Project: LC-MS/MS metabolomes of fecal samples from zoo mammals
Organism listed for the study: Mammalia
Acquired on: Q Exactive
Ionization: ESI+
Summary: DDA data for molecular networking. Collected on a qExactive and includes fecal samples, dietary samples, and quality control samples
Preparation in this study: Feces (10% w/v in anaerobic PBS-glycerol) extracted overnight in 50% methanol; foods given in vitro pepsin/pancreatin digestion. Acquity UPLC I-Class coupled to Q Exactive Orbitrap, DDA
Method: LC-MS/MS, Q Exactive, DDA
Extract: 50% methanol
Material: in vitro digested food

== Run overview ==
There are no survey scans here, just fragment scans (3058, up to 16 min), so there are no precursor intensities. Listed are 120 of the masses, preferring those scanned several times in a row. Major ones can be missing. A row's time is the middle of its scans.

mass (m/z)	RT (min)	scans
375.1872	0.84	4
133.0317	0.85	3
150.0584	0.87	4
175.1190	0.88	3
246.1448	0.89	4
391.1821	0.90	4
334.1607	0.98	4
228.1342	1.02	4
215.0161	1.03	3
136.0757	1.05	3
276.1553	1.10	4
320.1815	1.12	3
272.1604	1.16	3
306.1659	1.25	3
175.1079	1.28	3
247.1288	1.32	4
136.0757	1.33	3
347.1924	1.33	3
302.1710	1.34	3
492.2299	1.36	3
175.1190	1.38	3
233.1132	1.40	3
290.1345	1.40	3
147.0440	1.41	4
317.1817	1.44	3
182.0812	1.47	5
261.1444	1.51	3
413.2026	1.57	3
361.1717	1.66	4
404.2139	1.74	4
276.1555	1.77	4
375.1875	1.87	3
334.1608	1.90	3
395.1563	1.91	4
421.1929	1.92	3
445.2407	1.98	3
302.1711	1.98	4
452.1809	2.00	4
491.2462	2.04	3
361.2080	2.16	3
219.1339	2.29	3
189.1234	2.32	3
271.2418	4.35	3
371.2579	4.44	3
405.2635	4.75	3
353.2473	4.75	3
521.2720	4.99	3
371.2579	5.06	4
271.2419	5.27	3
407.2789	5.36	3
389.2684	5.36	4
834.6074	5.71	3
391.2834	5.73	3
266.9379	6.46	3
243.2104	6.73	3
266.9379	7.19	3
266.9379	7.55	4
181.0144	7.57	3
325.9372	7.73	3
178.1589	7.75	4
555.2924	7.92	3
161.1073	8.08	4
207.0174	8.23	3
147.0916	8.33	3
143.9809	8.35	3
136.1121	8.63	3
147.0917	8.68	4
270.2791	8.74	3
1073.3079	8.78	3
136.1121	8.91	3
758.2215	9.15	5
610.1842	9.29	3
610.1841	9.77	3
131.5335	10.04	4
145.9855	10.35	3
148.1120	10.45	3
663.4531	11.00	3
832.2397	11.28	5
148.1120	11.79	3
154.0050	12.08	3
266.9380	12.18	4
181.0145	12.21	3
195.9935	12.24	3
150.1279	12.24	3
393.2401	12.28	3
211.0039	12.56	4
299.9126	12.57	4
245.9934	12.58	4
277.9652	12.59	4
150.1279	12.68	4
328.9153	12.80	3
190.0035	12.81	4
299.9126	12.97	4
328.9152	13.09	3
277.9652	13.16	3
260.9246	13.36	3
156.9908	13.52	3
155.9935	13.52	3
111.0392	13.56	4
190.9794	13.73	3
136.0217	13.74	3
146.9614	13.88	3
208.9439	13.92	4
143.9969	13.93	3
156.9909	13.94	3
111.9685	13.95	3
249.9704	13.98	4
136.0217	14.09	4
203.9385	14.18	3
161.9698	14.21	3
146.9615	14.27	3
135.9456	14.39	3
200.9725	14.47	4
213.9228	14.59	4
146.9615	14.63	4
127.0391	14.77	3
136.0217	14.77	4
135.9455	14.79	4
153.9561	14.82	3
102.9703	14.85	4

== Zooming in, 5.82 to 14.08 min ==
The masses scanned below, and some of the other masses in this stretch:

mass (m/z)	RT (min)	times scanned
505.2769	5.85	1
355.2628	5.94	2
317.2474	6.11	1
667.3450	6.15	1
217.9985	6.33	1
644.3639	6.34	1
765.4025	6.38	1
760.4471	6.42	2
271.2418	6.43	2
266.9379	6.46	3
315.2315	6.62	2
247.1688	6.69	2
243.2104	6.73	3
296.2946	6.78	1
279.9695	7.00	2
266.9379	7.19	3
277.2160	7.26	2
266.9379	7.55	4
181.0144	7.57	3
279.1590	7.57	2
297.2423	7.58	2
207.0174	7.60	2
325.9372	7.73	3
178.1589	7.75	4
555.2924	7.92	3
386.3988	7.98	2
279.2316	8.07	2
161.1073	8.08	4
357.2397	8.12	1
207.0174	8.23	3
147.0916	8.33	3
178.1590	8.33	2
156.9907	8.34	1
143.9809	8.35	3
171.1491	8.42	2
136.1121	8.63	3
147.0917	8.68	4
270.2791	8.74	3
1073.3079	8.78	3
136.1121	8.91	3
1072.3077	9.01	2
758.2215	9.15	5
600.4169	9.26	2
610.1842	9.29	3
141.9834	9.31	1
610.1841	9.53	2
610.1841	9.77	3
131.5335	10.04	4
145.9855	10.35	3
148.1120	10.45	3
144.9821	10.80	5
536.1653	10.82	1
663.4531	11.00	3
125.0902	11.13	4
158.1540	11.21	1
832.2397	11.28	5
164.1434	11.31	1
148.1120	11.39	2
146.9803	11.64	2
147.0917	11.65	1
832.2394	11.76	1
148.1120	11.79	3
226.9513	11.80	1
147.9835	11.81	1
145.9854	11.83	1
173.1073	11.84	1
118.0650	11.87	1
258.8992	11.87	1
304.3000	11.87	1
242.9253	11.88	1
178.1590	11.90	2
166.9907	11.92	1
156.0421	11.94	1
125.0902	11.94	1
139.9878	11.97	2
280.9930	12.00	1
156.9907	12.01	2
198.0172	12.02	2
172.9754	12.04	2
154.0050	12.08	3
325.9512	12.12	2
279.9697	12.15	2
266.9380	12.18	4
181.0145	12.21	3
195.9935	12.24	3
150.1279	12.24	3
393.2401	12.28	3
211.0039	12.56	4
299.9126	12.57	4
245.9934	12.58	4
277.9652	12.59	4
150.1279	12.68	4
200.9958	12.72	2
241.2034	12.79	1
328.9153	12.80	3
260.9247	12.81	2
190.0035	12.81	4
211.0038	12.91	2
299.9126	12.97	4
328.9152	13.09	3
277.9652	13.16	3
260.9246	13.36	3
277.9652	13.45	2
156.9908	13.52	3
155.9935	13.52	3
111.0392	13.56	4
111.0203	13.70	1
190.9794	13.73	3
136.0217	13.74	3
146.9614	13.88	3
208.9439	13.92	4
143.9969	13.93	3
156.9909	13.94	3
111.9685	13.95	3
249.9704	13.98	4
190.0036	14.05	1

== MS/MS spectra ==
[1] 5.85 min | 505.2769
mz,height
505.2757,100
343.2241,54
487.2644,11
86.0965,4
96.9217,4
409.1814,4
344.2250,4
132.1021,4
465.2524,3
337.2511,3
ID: Ion formula probably C26H42NaO8+. (p = 0.82).
Assigned peaks:
- 505.2757: precursor
- 343.2241: C20H32NaO3+

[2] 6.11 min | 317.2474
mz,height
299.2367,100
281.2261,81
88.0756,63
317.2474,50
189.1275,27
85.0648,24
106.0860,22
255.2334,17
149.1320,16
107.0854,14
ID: [M+H]+ of C21H32O2; a weak lead is pregnenolone, CC(=O)C1CCC2C3CC=C4CC(O)CCC4(C)C3CCC12C or something close to it. (p = 0.63). Likely class: Steroids and steroid derivatives.
Assigned peaks:
- 317.2474: precursor
- 299.2367: C21H31O+ (H2O lost)
- 281.2261: C21H29+ (2 H2O lost)
- 189.1275: C13H17O+
- 149.1320: C11H17+
- 107.0854: C8H11+
- 85.0648: C5H9O+
Structure candidates for C21H32O2 [M+H]+, most likely first:
- pregnenolone, CC(=O)C1CCC2C3CC=C4CC(O)CCC4(C)C3CCC12C: 0.25
- CC(=O)C1CCC2C3CC=C4CCCC(O)C4(C)C3CCC12C: 0.05
- not listed: 0.70

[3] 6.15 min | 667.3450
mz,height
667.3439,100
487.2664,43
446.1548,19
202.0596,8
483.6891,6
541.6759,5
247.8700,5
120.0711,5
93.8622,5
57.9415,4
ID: Ion formula probably C36H52NaO10+. (p = 0.66).
Assigned peaks:
- 667.3439: precursor
- 487.2664: C26H40NaO7+
- 446.1548: C21H27NaO9+•
- 202.0596: C10H11NaO3+•

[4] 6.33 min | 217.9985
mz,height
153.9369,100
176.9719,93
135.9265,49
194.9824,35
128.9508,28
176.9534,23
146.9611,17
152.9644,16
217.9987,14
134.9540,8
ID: Likely inorganic or metal-containing ion. (p = 0.80)

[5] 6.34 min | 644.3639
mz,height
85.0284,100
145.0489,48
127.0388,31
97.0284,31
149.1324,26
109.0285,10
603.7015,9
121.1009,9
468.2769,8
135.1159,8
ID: Likely formula C32H50O12 ([M+NH4]+, ion C32H54NO12+). (p = 0.70).
Assigned peaks:
- 149.1324: C11H17+
- 145.0489: C6H9O4+
- 135.1159: C10H15+
- 127.0388: C6H7O3+
- 121.1009: C9H13+
- 109.0285: C6H5O2+
- 97.0284: C5H5O2+
- 85.0284: C4H5O2+

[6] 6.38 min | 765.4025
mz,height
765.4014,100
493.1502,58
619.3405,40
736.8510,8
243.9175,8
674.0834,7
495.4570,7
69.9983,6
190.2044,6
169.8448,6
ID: The ion is C38H62NaO14+. Another ion of the same compound would help confirm this.

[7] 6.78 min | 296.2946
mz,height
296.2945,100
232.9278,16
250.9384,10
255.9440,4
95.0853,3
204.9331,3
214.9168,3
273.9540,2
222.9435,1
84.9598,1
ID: Ion formula probably C19H38NO+. The call may need more than this one scan.

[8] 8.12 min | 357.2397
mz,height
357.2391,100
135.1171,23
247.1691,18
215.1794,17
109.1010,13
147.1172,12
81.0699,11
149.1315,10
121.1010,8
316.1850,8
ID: [M+K]+ of C18H38O4; a weak lead is Triethylene Glycol Monododecyl Ether, CCCCCCCCCCCCOCCOCCOCCO or something close to it. Another ion of the same compound would help confirm this. (p = 0.55).
Assigned peaks:
- 357.2391: precursor
- 149.1315: C11H17+
- 147.1172: C11H15+
- 135.1171: C10H15+
- 121.1010: C9H13+
- 109.1010: C8H13+
- 81.0699: C6H9+

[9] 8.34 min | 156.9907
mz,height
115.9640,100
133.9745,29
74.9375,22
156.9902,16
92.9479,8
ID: Likely inorganic or metal-containing ion. (p = 0.80)

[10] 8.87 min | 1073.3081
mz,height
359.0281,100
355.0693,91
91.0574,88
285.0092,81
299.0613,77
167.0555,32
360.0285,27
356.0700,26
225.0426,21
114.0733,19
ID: Likely siloxane background ion. (p = 0.95)

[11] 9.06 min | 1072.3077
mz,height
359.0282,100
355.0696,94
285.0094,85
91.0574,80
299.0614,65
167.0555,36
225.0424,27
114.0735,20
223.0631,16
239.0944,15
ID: Likely siloxane background ion. (p = 0.95)

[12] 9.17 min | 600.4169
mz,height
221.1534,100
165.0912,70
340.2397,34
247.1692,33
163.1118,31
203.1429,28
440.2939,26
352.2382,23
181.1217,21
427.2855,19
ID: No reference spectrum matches. No formula scored well. Fragments with one fitting formula: 165.0912 C10H13O2+, 163.1118 C11H15O+.

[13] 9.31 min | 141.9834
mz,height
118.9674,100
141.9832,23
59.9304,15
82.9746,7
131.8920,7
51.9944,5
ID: Likely inorganic or metal-containing ion. (p = 0.65)

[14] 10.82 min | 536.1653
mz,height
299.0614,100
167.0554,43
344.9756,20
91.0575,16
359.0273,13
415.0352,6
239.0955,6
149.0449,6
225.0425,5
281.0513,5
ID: Likely siloxane background ion. (p = 0.95)

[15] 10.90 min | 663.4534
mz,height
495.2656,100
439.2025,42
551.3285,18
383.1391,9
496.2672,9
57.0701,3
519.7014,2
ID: [M+H]+ of C42H63O4P, probably Tris(2,4-di-tert-butylphenyl)phosphate, CC(C)(C)c1ccc(OP(=O)(Oc2ccc(C(C)(C)C)cc2C(C)(C)C)Oc2ccc(C(C)(C)C)cc2C(C)(C)C)c(C(C)(C)C)c1. (p = 0.80). Likely class: Organic phosphoric acids and derivatives.
Assigned peaks:
- 551.3285: C34H48O4P+
- 495.2656: C30H40O4P+
- 439.2025: C26H32O4P+
Structure candidates for C42H63O4P [M+H]+, most likely first:
- Tris(2,4-di-tert-butylphenyl)phosphate, CC(C)(C)c1ccc(OP(=O)(Oc2ccc(C(C)(C)C)cc2C(C)(C)C)Oc2ccc(C(C)(C)C)cc2C(C)(C)C)c(C(C)(C)C)c1: 0.80
- not listed: 0.20

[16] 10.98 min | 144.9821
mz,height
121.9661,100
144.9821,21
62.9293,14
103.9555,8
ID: Likely inorganic or metal-containing ion. (p = 0.80)

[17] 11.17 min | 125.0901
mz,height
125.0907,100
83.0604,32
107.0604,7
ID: The ion is C6H10N3+. What was isolated is the M+1 isotope of that ion. (p = 0.95)

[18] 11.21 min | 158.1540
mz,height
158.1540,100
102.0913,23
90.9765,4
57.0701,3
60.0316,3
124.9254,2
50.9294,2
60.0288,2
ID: Likely formula C9H19NO ([M+H]+, ion C9H20NO+). This scan alone may not settle the call. (p = 0.84).
Assigned peaks:
- 158.1540: precursor
- 102.0913: C5H12NO+ (C4H8 lost)
- 57.0701: C4H9+
Structure candidates for C9H19NO [M+H]+, most likely first:
- N,N-dibutylformamide, CCCCN(C=O)CCCC: 0.34
- N-tert-butyl-2,2-dimethylpropanamide, CC(C)(C)NC(=O)C(C)(C)C: 0.05
- N-butyl-N-(2-methylpropyl)formamide, CCCCN(C=O)CC(C)C: 0.03
- not listed: 0.58

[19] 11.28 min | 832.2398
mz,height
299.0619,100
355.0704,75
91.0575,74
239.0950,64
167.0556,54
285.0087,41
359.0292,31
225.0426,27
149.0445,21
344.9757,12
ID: Likely siloxane background ion. (p = 0.95)

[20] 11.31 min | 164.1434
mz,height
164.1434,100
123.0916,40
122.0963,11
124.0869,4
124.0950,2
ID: Ion formula probably C11H18N+. This scan alone may not settle the call.

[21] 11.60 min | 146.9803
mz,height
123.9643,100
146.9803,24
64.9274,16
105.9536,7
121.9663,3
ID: Reads as magnesium adduct ion (MgC2H4N2O2Cl+). (p = 0.69)

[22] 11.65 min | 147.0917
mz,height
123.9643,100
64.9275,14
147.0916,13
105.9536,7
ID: Likely inorganic or metal-containing ion. (p = 0.80)

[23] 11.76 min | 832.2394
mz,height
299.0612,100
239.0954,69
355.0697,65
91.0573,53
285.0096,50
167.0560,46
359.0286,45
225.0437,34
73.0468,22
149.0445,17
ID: Likely siloxane background ion. (p = 0.95)

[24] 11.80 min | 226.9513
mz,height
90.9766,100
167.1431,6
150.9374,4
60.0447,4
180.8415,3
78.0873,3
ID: Likely salt cluster ion. (p = 0.65)

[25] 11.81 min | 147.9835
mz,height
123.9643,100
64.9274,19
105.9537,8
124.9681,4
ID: Likely inorganic or metal-containing ion. (p = 0.80)

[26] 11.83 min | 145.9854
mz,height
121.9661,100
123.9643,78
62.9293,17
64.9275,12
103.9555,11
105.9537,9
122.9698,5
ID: Likely inorganic or metal-containing ion. (p = 0.80)

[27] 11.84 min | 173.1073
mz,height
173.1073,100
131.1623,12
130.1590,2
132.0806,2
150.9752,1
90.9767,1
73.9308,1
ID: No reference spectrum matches. No formula scored well. Fragments with one fitting formula: 132.0806 C9H10N+.

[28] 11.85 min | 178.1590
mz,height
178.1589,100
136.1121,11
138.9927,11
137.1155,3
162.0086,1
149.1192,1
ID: Likely formula C12H19N ([M+H]+, ion C12H20N+).

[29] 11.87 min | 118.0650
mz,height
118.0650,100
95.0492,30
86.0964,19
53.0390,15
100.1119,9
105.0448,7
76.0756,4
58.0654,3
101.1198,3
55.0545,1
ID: The ion is C8H8N+.

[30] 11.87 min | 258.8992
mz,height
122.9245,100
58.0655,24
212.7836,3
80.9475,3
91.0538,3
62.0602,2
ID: Likely inorganic or metal-containing ion. This scan alone may not settle the call. (p = 0.78)

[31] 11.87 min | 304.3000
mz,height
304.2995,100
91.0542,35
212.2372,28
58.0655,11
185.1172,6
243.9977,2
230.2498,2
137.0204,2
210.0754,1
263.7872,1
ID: [M]+ of C21H38N; a weak lead is Benzododecinium, CCCCCCCCCCCC[N+](C)(C)Cc1ccccc1 or something close to it. (p = 0.53).
Assigned peaks:
- 304.2995: precursor
- 212.2372: C14H30N+ (C7H8 lost)
- 91.0542: C7H7+
- 58.0655: C3H8N+

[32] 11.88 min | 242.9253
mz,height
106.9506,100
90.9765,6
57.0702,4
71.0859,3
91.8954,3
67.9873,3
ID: Reads as salt cluster ion (C3HO4F3Na2K+). (p = 0.97)

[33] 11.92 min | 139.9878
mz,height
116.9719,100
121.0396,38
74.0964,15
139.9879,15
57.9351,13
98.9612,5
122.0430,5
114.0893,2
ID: Likely inorganic or metal-containing ion. This scan alone may not settle the call. (p = 0.78)

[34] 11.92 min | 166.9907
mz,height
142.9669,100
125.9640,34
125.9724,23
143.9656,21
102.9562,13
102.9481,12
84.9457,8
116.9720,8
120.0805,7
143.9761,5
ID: Likely inorganic or metal-containing ion. (p = 0.80)

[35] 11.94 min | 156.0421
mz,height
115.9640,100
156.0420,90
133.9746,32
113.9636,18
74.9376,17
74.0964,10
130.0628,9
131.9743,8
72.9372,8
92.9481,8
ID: Likely inorganic or metal-containing ion. (p = 0.80)

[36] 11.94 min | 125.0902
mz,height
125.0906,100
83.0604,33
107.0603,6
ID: Likely formula C6H9N3 ([M+H]+, ion C6H10N3+). What was isolated is the M+1 isotope of that ion. (p = 0.92)

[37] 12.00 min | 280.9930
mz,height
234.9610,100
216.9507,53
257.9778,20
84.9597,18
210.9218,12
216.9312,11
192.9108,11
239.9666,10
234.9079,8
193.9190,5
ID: Likely inorganic or metal-containing ion. (p = 0.80)

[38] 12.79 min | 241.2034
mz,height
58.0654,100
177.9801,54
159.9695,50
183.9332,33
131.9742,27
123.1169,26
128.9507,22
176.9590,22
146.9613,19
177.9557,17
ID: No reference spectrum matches. No formula scored well. Fragments with one fitting formula: 58.0654 C3H8N+.

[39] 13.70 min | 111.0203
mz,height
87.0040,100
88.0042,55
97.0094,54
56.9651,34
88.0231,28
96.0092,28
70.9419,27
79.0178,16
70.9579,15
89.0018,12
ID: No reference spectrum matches. No formula scored well.

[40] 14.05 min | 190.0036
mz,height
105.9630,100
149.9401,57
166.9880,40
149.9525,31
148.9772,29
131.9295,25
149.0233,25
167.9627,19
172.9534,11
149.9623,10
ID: Likely inorganic or metal-containing ion. (p = 0.65)

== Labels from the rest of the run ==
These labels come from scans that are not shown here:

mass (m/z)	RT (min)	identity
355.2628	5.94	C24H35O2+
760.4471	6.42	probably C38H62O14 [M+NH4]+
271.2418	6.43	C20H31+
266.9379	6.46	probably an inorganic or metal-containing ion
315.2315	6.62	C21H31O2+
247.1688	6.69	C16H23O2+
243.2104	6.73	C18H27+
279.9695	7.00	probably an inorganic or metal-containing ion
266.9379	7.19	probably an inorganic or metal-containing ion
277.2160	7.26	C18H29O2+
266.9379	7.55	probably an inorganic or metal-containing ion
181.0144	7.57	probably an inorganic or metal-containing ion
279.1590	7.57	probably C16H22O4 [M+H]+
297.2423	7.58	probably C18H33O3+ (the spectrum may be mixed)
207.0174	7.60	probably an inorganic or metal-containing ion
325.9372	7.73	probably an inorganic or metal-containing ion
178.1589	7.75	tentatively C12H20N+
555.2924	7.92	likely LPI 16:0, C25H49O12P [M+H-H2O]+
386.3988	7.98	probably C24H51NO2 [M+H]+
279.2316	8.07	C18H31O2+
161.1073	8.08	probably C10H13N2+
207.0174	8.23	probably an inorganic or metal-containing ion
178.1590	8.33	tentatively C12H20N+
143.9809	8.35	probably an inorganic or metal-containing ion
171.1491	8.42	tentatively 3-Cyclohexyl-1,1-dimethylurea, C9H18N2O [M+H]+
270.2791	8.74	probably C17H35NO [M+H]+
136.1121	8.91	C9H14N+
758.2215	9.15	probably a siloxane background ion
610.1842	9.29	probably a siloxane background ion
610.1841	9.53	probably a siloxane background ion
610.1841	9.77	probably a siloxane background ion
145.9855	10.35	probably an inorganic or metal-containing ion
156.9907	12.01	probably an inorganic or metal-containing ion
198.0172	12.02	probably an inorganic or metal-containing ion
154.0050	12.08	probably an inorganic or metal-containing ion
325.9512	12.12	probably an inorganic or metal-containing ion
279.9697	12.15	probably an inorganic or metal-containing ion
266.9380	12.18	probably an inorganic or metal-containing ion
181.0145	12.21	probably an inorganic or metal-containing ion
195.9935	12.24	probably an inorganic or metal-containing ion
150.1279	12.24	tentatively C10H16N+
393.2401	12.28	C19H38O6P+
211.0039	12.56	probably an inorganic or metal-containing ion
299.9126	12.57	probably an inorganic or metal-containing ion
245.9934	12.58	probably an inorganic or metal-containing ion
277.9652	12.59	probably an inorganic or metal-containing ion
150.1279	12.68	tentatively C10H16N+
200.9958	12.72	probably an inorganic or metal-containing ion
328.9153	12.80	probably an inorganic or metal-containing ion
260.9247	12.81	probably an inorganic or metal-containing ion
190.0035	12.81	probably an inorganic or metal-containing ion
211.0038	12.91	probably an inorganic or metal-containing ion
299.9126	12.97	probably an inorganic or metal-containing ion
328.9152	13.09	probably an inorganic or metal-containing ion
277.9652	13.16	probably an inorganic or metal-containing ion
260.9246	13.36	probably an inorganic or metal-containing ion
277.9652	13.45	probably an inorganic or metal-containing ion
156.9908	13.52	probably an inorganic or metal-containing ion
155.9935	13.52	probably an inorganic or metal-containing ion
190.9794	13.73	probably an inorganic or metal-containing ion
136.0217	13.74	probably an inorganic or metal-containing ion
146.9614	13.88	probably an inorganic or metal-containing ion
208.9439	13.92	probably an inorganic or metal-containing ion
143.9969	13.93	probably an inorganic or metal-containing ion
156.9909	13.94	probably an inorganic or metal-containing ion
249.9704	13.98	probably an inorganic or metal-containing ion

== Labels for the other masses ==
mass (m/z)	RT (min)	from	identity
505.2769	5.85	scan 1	tentatively C26H42NaO8+
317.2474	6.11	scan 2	tentatively pregnenolone or an isomer, C21H32O2 [M+H]+
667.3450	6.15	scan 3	tentatively C36H52NaO10+
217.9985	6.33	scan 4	probably an inorganic or metal-containing ion
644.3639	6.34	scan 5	probably C32H50O12 [M+NH4]+
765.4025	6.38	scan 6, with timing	probably [M+Na]+ of the molecule that gives 760.4471 (C38H62O14)
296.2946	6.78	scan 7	tentatively C19H38NO+
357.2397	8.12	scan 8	tentatively Triethylene Glycol Monododecyl Ether or an isomer, C18H38O4 [M+K]+, usually a lab contaminant
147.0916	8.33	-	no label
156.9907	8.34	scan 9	probably an inorganic or metal-containing ion
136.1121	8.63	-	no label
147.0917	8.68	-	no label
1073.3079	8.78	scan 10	probably a siloxane background ion
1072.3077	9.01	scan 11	probably a siloxane background ion
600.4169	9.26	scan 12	no label
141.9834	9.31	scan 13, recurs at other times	probably an inorganic or metal-containing ion (perhaps background, or a peak's tail)
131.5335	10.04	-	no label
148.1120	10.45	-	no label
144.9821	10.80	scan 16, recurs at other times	probably an inorganic or metal-containing ion (perhaps background, or a peak's tail)
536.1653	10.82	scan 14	probably a siloxane background ion
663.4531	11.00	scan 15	likely Tris(2,4-di-tert-butylphenyl)phosphate, C42H63O4P [M+H]+, usually a lab contaminant
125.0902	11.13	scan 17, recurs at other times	perhaps an isotope peak of C6H10N3+ (perhaps background, or a peak's tail)
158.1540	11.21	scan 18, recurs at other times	probably C9H19NO [M+H]+ (perhaps background, or a peak's tail)
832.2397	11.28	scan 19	probably a siloxane background ion
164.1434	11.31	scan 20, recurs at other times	tentatively C11H18N+ (perhaps background, or a peak's tail)
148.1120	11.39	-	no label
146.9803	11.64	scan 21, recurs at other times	probably a magnesium adduct ion (perhaps background, or a peak's tail)
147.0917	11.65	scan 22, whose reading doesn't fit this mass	no label
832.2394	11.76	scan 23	probably a siloxane background ion
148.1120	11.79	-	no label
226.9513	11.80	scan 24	probably a salt cluster ion
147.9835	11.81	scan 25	probably an inorganic or metal-containing ion
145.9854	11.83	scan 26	probably an inorganic or metal-containing ion
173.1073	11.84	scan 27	no label
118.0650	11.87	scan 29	probably C8H8N+
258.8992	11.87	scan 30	probably an inorganic or metal-containing ion
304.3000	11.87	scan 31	tentatively Benzododecinium or an isomer, C21H38N [M]+, usually a lab contaminant
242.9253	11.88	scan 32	probably a salt cluster ion
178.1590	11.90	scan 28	probably C12H19N [M+H]+
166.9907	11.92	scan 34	probably an inorganic or metal-containing ion
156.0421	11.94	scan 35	probably an inorganic or metal-containing ion
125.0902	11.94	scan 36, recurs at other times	perhaps an isotope peak of C6H10N3+ (perhaps background, or a peak's tail)
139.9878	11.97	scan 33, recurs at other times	probably an inorganic or metal-containing ion (perhaps background, or a peak's tail)
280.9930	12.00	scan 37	probably an inorganic or metal-containing ion
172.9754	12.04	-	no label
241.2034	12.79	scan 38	no label
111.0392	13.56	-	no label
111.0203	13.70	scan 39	no label
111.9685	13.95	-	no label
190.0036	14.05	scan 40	probably an inorganic or metal-containing ion

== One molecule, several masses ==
- At 6.42 min, 2 masses probably come from one molecule, C38H62O14: 760.4471 [M+NH4]+ and 765.4025 [M+Na]+.